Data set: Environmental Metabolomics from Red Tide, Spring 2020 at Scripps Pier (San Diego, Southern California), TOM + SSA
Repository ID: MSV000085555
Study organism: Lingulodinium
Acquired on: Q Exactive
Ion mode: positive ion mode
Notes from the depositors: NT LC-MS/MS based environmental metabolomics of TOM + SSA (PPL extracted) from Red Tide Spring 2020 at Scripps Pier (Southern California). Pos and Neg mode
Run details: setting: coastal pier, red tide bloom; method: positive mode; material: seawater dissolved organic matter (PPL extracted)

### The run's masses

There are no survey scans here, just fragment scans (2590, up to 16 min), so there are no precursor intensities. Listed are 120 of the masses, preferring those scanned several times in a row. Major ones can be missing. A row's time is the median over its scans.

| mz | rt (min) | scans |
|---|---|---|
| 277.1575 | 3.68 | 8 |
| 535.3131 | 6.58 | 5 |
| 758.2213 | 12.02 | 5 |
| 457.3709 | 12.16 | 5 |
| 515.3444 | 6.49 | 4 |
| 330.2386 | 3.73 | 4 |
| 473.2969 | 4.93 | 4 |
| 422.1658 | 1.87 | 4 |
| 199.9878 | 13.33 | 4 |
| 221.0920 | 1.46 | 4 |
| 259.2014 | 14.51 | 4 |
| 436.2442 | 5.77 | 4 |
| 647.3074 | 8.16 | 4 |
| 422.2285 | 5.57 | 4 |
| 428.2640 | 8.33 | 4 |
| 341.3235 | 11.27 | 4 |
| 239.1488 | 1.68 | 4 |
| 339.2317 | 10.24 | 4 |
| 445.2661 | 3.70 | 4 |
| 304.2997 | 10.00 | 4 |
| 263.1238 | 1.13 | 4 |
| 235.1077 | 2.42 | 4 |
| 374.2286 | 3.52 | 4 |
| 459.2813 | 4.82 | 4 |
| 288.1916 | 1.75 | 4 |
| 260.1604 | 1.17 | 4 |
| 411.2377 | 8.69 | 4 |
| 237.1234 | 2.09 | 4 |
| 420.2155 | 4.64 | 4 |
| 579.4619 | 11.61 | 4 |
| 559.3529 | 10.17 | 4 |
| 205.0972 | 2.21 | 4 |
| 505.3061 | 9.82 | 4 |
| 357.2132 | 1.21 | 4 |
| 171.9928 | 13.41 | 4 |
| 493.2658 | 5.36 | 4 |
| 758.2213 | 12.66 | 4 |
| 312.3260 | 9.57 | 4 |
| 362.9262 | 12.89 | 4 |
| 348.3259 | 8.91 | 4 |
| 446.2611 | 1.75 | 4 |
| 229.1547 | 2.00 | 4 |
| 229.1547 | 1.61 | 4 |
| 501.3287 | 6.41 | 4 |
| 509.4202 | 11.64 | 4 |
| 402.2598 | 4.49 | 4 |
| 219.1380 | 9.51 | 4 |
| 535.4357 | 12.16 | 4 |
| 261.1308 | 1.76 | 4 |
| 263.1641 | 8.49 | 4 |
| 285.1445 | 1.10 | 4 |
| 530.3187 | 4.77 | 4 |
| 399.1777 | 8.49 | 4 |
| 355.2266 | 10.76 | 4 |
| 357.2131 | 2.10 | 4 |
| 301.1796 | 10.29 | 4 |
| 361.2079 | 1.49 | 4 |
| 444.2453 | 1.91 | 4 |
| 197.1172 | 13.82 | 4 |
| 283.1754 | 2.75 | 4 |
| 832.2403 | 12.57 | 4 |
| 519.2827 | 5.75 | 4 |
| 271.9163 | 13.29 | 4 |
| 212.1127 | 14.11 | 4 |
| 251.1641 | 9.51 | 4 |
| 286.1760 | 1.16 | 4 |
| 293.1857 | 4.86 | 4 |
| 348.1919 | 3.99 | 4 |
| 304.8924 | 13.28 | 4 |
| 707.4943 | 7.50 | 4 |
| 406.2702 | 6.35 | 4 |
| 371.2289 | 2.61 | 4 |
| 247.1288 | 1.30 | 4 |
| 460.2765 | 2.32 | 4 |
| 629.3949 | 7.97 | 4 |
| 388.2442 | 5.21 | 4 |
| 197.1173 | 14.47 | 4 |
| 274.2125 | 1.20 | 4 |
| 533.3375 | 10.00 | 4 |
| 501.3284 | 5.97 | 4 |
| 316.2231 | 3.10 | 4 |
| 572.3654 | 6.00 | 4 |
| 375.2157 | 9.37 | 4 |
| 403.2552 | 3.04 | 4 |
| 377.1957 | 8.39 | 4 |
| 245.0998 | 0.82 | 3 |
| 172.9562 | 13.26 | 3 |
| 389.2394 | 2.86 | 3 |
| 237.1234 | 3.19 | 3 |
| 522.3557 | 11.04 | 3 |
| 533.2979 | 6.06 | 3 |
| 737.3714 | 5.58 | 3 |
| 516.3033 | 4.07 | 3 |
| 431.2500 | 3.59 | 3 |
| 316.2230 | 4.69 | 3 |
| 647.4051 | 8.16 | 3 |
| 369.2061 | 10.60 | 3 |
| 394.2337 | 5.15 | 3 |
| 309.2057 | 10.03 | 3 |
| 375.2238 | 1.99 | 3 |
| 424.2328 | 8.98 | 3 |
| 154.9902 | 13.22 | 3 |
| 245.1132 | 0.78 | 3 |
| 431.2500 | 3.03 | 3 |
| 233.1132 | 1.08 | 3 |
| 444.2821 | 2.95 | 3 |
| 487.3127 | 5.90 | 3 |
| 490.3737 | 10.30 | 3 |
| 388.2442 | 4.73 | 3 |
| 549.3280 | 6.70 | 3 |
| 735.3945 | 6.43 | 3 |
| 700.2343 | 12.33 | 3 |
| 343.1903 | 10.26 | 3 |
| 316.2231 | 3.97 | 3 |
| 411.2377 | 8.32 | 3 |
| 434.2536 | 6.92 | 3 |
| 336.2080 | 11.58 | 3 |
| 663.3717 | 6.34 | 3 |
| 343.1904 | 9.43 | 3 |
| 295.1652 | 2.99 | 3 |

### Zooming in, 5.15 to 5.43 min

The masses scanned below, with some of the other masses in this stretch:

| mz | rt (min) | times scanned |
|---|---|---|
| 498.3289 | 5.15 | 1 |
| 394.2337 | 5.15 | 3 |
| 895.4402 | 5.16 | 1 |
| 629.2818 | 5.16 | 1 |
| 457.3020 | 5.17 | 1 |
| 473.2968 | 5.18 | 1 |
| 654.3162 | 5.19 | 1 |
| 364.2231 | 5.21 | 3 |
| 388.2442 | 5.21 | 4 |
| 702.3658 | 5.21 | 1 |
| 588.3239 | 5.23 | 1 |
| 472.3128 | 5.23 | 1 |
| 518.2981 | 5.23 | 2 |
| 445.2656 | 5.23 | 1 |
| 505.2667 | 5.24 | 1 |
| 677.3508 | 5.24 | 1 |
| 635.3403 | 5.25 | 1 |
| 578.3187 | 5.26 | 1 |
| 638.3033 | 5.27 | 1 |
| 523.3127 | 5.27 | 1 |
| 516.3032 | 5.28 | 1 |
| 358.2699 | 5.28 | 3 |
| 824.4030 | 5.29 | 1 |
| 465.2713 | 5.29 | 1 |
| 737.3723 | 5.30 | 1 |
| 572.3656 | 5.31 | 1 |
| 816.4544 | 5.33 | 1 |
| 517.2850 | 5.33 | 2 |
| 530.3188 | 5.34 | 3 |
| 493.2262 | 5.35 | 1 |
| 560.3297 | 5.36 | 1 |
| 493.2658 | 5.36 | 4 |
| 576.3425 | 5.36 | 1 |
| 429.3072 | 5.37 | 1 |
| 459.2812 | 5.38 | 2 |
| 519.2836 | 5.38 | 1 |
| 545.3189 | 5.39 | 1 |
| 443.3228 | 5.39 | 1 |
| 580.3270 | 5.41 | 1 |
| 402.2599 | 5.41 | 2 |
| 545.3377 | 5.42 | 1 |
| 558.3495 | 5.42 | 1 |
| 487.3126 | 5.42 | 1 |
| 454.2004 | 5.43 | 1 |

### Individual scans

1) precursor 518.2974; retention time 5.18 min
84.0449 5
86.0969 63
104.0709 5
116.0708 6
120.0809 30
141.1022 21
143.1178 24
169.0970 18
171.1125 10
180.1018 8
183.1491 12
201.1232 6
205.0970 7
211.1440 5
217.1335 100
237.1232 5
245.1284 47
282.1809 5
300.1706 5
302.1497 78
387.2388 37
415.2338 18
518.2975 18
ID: Fragments with one fitting formula: 171.1125 C8H15N2O2+, 169.0970 C8H13N2O2+, 143.1178 C7H15N2O+, 141.1022 C7H13N2O+, 116.0708 C5H10NO2+, 104.0709 C4H10NO2+, 86.0969 C5H12N+, 84.0449 C4H6NO+. Often a marker: 86.0969 (leucine or isoleucine immonium); isomers are possible. Ranked ion formulas (unconfirmed): C26H40N5O6+ 0.29.

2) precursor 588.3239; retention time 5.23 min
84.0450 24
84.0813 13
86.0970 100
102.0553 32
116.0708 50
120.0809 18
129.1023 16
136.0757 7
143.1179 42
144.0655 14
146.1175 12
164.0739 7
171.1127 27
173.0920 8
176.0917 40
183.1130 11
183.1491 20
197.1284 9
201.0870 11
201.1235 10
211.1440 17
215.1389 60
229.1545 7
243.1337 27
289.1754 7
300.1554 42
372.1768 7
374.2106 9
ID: Fragments with one fitting formula: 173.0920 C7H13N2O3+, 171.1127 C8H15N2O2+, 146.1175 C7H16NO2+, 144.0655 C6H10NO3+, 143.1179 C7H15N2O+, 136.0757 C8H10NO+, 116.0708 C5H10NO2+, 102.0553 C4H8NO2+.

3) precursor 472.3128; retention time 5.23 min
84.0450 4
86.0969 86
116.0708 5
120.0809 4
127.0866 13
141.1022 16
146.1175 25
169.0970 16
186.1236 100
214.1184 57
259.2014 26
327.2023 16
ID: Likely formula C22H41N5O6 ([M+H]+, ion C22H42N5O6+). A better scan would help confirm this.
Annotated peaks: 327.2023 C15H27N4O4+; 259.2014 C13H27N2O3+; 214.1184 C9H16N3O3+; 186.1236 C8H16N3O2+; 169.0970 C8H13N2O2+; 146.1175 C7H16NO2+; 141.1022 C7H13N2O+; 127.0866 C6H11N2O+; 116.0708 C5H10NO2+; 86.0969 C5H12N+; 84.0450 C4H6NO+

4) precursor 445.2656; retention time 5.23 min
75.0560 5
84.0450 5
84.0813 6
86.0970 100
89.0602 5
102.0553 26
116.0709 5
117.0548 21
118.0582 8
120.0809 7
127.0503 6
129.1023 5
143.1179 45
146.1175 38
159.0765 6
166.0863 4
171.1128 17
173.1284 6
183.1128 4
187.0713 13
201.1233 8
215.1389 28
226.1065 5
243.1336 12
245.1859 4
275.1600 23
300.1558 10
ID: Fragments with one fitting formula: 173.1284 C8H17N2O2+, 171.1128 C8H15N2O2+, 159.0765 C6H11N2O3+, 146.1175 C7H16NO2+, 143.1179 C7H15N2O+, 127.0503 C5H7N2O2+, 117.0548 C5H9O3+, 116.0709 C5H10NO2+, 102.0553 C4H8NO2+, 89.0602 C4H9O2+.

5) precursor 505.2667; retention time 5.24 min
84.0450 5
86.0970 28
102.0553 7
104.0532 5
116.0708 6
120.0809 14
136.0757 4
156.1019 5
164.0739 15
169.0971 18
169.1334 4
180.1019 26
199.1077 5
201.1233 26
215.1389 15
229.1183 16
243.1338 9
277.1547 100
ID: Fragments with one fitting formula: 169.0971 C8H13N2O2+, 156.1019 C8H14NO2+, 116.0708 C5H10NO2+, 102.0553 C4H8NO2+, 86.0970 C5H12N+. Often a marker: 86.0970 (leucine or isoleucine immonium); isomers are possible.

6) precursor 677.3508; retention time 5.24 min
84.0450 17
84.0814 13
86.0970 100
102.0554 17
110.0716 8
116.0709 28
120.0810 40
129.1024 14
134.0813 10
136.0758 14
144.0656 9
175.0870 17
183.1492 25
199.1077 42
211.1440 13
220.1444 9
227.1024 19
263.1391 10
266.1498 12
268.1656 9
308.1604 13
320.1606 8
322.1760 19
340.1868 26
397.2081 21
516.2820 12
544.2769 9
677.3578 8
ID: Fragments with one fitting formula: 144.0656 C6H10NO3+, 136.0758 C8H10NO+, 134.0813 C5H12NO3+, 116.0709 C5H10NO2+, 110.0716 C5H8N3+, 102.0554 C4H8NO2+.

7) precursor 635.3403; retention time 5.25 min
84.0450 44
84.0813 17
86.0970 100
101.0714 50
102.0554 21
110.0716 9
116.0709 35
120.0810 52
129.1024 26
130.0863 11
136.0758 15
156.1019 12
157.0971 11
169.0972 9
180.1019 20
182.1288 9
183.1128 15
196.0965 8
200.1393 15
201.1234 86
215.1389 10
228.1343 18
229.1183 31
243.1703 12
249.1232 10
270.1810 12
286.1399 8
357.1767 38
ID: Best ion formula, uncertain: C30H47N6O9+.
Annotated peaks: 357.1767 C15H25N4O6+; 286.1399 C12H20N3O5+; 270.1810 C13H24N3O3+; 249.1232 C13H17N2O3+; 243.1703 C12H23N2O3+; 229.1183 C10H17N2O4+; 228.1343 C10H18N3O3+; 215.1389 C10H19N2O3+; 201.1234 C9H17N2O3+; 200.1393 C9H18N3O2+; 196.0965 C10H14NO3+; 183.1128 C9H15N2O2+; 182.1288 C9H16N3O+; 180.1019 C10H14NO2+; 169.0972 C8H13N2O2+; 157.0971 C7H13N2O2+; 156.1019 C8H14NO2+; 136.0758 C8H10NO+; 130.0863 C6H12NO2+; 116.0709 C5H10NO2+; 110.0716 C5H8N3+; 102.0554 C4H8NO2+; 101.0714 C4H9N2O+; 86.0970 C5H12N+; 84.0813 C5H10N+; 84.0450 C4H6NO+
Chance of each structure for C30H46N6O9 [M+H]+: CC(C)CC(NC(=O)C(N)CCC(N)=O)C(=O)NC(CC(=O)O)C(=O)NC(CC(C)C)C(=O)NC(Cc1ccccc1)C(=O)O, p=13%; CCC(C)C(NC(=O)C(CC(N)=O)NC(=O)C(CC(C)C)NC(=O)C(CCC(=O)O)NC(=O)C(N)Cc1ccccc1)C(=O)O, p=4%; not listed, p=83%

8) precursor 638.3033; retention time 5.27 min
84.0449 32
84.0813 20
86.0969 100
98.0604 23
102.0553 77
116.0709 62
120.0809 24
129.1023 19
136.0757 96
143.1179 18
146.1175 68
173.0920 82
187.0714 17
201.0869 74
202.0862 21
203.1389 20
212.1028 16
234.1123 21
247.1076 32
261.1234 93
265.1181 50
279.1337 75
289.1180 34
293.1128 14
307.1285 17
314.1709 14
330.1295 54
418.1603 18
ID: Best ion formula, uncertain: C29H44N5O11+.
Annotated peaks: 418.1603 C20H24N3O7+; 330.1295 C13H20N3O7+; 314.1709 C14H24N3O5+; 307.1285 C15H19N2O5+; 293.1128 C14H17N2O5+; 289.1180 C15H17N2O4+; 279.1337 C14H19N2O4+; 265.1181 C13H17N2O4+; 261.1234 C14H17N2O3+; 247.1076 C13H15N2O3+; 234.1123 C13H16NO3+; 212.1028 C9H14N3O3+; 203.1389 C9H19N2O3+; 202.0862 C12H12NO2+; 201.0869 C8H13N2O4+; 187.0714 C7H11N2O4+; 173.0920 C7H13N2O3+; 146.1175 C7H16NO2+; 143.1179 C7H15N2O+; 136.0757 C8H10NO+; 116.0709 C5H10NO2+; 102.0553 C4H8NO2+; 98.0604 C5H8NO+; 86.0969 C5H12N+; 84.0813 C5H10N+; 84.0449 C4H6NO+

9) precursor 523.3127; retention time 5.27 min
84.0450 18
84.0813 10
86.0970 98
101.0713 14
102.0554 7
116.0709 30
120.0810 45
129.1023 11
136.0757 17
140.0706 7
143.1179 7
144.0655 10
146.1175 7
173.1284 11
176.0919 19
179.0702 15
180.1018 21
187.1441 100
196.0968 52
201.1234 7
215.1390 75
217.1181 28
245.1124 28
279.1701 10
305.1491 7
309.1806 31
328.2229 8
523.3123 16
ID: Fragments with one fitting formula: 173.1284 C8H17N2O2+, 146.1175 C7H16NO2+, 144.0655 C6H10NO3+, 143.1179 C7H15N2O+, 140.0706 C7H10NO2+, 136.0757 C8H10NO+, 116.0709 C5H10NO2+, 102.0554 C4H8NO2+, 101.0713 C4H9N2O+, 86.0970 C5H12N+. Often a marker: 136.0757 (tyrosine immonium), 86.0970 (leucine or isoleucine immonium); isomers are possible. Ranked ion formulas (unconfirmed): C26H43N4O7+ 0.29.

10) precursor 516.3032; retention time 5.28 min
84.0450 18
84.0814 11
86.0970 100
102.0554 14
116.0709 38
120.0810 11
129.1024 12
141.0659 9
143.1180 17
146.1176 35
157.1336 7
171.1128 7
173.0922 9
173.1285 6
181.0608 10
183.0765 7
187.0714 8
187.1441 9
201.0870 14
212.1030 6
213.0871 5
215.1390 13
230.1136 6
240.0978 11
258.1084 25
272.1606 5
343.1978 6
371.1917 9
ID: Fragments with one fitting formula: 173.1285 C8H17N2O2+, 173.0922 C7H13N2O3+, 171.1128 C8H15N2O2+, 157.1336 C8H17N2O+, 146.1176 C7H16NO2+, 143.1180 C7H15N2O+, 141.0659 C6H9N2O2+, 116.0709 C5H10NO2+, 102.0554 C4H8NO2+.

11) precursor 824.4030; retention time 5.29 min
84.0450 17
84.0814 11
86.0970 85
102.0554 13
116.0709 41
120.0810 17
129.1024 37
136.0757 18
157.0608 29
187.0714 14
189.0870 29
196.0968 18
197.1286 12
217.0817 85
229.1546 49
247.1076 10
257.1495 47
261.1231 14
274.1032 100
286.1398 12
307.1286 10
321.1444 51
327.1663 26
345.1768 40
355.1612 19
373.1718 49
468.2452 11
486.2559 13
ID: Fragments with one fitting formula: 157.0608 C6H9N2O3+, 136.0757 C8H10NO+, 116.0709 C5H10NO2+, 102.0554 C4H8NO2+. Often a marker: 136.0757 (tyrosine immonium); isomers are possible.

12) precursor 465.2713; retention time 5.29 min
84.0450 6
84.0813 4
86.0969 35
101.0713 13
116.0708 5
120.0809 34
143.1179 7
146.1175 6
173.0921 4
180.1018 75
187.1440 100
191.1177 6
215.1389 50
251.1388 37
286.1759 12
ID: Fragments with one fitting formula: 146.1175 C7H16NO2+, 143.1179 C7H15N2O+, 101.0713 C4H9N2O+, 86.0969 C5H12N+. Often a marker: 86.0969 (leucine or isoleucine immonium); isomers are possible.

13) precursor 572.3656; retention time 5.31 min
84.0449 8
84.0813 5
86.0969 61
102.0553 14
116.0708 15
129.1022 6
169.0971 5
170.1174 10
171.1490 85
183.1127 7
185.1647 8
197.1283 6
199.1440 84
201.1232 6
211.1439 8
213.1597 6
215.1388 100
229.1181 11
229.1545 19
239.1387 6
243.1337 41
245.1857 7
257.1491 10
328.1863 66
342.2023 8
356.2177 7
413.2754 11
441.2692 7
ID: Likely formula C27H49N5O8 ([M+H]+, ion C27H50N5O8+). Likely class: Carboxylic acids and derivatives.
Annotated peaks: 413.2754 C20H37N4O5+; 356.2177 C17H30N3O5+; 342.2023 C16H28N3O5+; 328.1863 C15H26N3O5+; 257.1491 C12H21N2O4+; 245.1857 C12H25N2O3+; 243.1337 C11H19N2O4+; 239.1387 C12H19N2O3+; 229.1545 C11H21N2O3+; 229.1181 C10H17N2O4+; 215.1388 C10H19N2O3+; 213.1597 C11H21N2O2+; 211.1439 C11H19N2O2+; 201.1232 C9H17N2O3+; 199.1440 C10H19N2O2+; 197.1283 C10H17N2O2+; 185.1647 C10H21N2O+; 183.1127 C9H15N2O2+; 171.1490 C9H19N2O+; 170.1174 C9H16NO2+; 169.0971 C8H13N2O2+; 116.0708 C5H10NO2+; 102.0553 C4H8NO2+; 86.0969 C5H12N+; 84.0813 C5H10N+; 84.0449 C4H6NO+

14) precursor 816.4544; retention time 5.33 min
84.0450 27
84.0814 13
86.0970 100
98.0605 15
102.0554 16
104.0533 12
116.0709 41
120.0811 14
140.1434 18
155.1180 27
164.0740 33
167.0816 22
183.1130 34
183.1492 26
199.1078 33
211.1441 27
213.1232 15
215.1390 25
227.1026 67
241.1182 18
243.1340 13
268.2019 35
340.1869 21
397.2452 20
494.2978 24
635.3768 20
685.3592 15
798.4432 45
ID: Mass differences fit H2O to 798.4432. Fragments with one fitting formula: 167.0816 C8H11N2O2+, 155.1180 C8H15N2O+, 140.1434 C9H18N+, 116.0709 C5H10NO2+, 102.0554 C4H8NO2+, 98.0605 C5H8NO+.

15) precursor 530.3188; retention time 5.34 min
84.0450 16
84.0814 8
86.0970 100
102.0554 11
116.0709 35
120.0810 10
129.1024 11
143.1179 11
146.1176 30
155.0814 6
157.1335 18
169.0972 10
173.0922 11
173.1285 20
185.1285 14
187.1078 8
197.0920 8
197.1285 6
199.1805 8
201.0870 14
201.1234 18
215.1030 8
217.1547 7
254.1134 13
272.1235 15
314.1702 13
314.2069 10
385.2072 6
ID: Best ion formula, uncertain: C24H44N5O8+. This spectrum alone may not be enough to confirm it.
Annotated peaks: 314.2069 C15H28N3O4+; 272.1235 C11H18N3O5+; 254.1134 C11H16N3O4+; 217.1547 C10H21N2O3+; 215.1030 C9H15N2O4+; 201.1234 C9H17N2O3+; 201.0870 C8H13N2O4+; 199.1805 C11H23N2O+; 197.1285 C10H17N2O2+; 197.0920 C9H13N2O3+; 187.1078 C8H15N2O3+; 185.1285 C9H17N2O2+; 173.1285 C8H17N2O2+; 173.0922 C7H13N2O3+; 169.0972 C8H13N2O2+; 157.1335 C8H17N2O+; 155.0814 C7H11N2O2+; 146.1176 C7H16NO2+; 143.1179 C7H15N2O+; 116.0709 C5H10NO2+; 102.0554 C4H8NO2+; 86.0970 C5H12N+; 84.0814 C5H10N+; 84.0450 C4H6NO+

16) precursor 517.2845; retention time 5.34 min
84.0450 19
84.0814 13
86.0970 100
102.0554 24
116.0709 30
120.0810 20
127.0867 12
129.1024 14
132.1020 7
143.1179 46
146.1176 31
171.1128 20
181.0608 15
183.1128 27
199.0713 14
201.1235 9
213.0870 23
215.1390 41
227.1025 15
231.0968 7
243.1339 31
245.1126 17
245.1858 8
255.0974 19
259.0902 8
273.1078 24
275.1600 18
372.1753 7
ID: Fragments with one fitting formula: 171.1128 C8H15N2O2+, 146.1176 C7H16NO2+, 143.1179 C7H15N2O+, 132.1020 C6H14NO2+, 127.0867 C6H11N2O+, 116.0709 C5H10NO2+, 102.0554 C4H8NO2+.

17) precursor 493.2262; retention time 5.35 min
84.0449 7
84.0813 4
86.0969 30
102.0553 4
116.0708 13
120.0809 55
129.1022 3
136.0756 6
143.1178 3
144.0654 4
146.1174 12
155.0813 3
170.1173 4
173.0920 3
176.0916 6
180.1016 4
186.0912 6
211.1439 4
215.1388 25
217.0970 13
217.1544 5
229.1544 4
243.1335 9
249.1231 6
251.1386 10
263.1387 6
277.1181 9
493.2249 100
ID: Fragments with one fitting formula: 173.0920 C7H13N2O3+, 170.1173 C9H16NO2+, 155.0813 C7H11N2O2+, 146.1174 C7H16NO2+, 144.0654 C6H10NO3+, 143.1178 C7H15N2O+, 136.0756 C8H10NO+, 116.0708 C5H10NO2+, 102.0553 C4H8NO2+, 86.0969 C5H12N+, 84.0813 C5H10N+, 84.0449 C4H6NO+. Often a marker: 86.0969 (leucine or isoleucine immonium); isomers are possible.

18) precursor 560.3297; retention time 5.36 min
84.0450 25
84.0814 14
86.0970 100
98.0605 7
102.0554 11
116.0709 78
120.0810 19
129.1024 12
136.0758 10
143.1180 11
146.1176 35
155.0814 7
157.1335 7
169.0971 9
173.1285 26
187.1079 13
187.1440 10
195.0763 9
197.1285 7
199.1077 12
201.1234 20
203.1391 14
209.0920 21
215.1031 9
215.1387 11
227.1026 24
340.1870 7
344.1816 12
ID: Fragments with one fitting formula: 173.1285 C8H17N2O2+, 169.0971 C8H13N2O2+, 157.1335 C8H17N2O+, 155.0814 C7H11N2O2+, 146.1176 C7H16NO2+, 143.1180 C7H15N2O+, 136.0758 C8H10NO+, 116.0709 C5H10NO2+, 102.0554 C4H8NO2+, 98.0605 C5H8NO+.

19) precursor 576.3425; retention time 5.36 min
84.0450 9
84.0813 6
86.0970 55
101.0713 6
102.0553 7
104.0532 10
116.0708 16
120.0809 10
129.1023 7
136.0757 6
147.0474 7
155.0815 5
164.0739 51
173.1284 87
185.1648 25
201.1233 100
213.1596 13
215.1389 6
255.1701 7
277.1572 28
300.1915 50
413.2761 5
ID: Fragments with one fitting formula: 173.1284 C8H17N2O2+, 136.0757 C8H10NO+, 116.0708 C5H10NO2+, 102.0553 C4H8NO2+, 101.0713 C4H9N2O+, 86.0970 C5H12N+. Often a marker: 86.0970 (leucine or isoleucine immonium); isomers are possible.

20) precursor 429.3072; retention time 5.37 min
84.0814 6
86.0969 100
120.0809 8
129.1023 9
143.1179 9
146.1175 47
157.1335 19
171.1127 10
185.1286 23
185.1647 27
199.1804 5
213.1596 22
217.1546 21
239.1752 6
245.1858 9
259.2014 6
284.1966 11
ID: Likely formula C21H40N4O5 ([M+H]+, ion C21H41N4O5+).
Annotated peaks: 284.1966 C14H26N3O3+; 259.2014 C13H27N2O3+; 245.1858 C12H25N2O3+; 239.1752 C13H23N2O2+; 217.1546 C10H21N2O3+; 213.1596 C11H21N2O2+; 199.1804 C11H23N2O+; 185.1647 C10H21N2O+; 185.1286 C9H17N2O2+; 171.1127 C8H15N2O2+; 157.1335 C8H17N2O+; 146.1175 C7H16NO2+; 143.1179 C7H15N2O+; 86.0969 C5H12N+; 84.0814 C5H10N+

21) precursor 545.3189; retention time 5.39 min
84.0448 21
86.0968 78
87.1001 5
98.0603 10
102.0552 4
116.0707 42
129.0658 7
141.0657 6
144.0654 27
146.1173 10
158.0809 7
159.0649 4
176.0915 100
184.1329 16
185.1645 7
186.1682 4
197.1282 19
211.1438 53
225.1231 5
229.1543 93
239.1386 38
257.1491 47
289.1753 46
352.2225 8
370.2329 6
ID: Likely formula C25H44N4O9 ([M+H]+, ion C25H45N4O9+).
Annotated peaks: 370.2329 C18H32N3O5+; 352.2225 C18H30N3O4+; 289.1753 C13H25N2O5+; 257.1491 C12H21N2O4+; 239.1386 C12H19N2O3+; 229.1543 C11H21N2O3+; 225.1231 C11H17N2O3+; 211.1438 C11H19N2O2+; 197.1282 C10H17N2O2+; 185.1645 C10H21N2O+; 184.1329 C10H18NO2+; 176.0915 C7H14NO4+; 159.0649 C7H11O4+; 158.0809 C7H12NO3+; 146.1173 C7H16NO2+; 144.0654 C6H10NO3+; 141.0657 C6H9N2O2+; 129.0658 C5H9N2O2+; 116.0707 C5H10NO2+; 102.0552 C4H8NO2+; 98.0603 C5H8NO+; 86.0968 C5H12N+; 84.0448 C4H6NO+

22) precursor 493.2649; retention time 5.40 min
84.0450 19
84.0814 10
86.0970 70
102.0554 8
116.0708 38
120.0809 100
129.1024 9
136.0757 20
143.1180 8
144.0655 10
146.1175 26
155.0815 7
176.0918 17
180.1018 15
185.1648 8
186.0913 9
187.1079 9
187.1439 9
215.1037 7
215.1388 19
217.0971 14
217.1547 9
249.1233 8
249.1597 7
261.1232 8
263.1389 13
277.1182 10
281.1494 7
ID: Best ion formula, uncertain: C24H37N4O7+.
Annotated peaks: 281.1494 C14H21N2O4+; 277.1182 C14H17N2O4+; 263.1389 C14H19N2O3+; 261.1232 C14H17N2O3+; 249.1597 C14H21N2O2+; 249.1233 C13H17N2O3+; 217.1547 C10H21N2O3+; 217.0971 C12H13N2O2+; 215.1388 C10H19N2O3+; 215.1037 C9H15N2O4+; 187.1439 C9H19N2O2+; 187.1079 C8H15N2O3+; 186.0913 C12H12NO+; 185.1648 C10H21N2O+; 180.1018 C10H14NO2+; 176.0918 C7H14NO4+; 155.0815 C7H11N2O2+; 146.1175 C7H16NO2+; 144.0655 C6H10NO3+; 143.1180 C7H15N2O+; 136.0757 C8H10NO+; 116.0708 C5H10NO2+; 102.0554 C4H8NO2+; 86.0970 C5H12N+; 84.0814 C5H10N+; 84.0450 C4H6NO+

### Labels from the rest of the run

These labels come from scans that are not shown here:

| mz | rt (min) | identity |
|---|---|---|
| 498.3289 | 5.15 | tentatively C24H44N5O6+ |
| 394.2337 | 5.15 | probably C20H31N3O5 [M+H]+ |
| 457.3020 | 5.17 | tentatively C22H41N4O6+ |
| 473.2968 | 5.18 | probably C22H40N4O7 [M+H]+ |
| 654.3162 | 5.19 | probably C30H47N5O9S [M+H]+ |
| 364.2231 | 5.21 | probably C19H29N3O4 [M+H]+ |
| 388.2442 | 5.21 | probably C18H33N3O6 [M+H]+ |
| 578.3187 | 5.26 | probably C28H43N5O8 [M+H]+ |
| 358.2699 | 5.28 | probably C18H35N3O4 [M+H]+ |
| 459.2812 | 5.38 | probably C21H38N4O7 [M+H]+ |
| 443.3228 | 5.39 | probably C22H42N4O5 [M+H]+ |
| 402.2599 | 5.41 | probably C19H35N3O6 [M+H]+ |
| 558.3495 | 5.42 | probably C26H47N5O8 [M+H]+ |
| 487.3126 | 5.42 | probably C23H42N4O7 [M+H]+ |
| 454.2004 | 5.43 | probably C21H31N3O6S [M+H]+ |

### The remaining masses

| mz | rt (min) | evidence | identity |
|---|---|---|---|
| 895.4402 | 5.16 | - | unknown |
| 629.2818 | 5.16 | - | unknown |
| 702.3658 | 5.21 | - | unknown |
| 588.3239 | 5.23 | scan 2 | unknown |
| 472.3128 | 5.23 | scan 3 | probably C22H41N5O6 [M+H]+ |
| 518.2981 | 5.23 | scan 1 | unknown |
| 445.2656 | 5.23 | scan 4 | unknown |
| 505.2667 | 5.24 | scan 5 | unknown |
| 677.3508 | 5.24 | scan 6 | unknown |
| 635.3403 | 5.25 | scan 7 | tentatively C30H47N6O9+ |
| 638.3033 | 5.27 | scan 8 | tentatively C29H44N5O11+ |
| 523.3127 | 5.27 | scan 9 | unknown |
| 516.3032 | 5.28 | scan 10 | unknown |
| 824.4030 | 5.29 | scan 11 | unknown |
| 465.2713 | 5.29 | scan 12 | unknown |
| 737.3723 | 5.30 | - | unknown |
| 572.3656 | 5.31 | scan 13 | probably C27H49N5O8 [M+H]+ |
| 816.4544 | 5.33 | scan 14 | unknown |
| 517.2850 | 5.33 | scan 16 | unknown |
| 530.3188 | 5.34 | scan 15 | tentatively C24H44N5O8+ |
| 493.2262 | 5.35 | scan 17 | unknown |
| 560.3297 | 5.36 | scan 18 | unknown |
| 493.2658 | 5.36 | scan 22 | tentatively C24H37N4O7+ |
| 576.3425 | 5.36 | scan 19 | unknown |
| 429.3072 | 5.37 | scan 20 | probably C21H40N4O5 [M+H]+ |
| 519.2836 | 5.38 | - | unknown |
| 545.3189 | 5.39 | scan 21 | probably C25H44N4O9 [M+H]+ |
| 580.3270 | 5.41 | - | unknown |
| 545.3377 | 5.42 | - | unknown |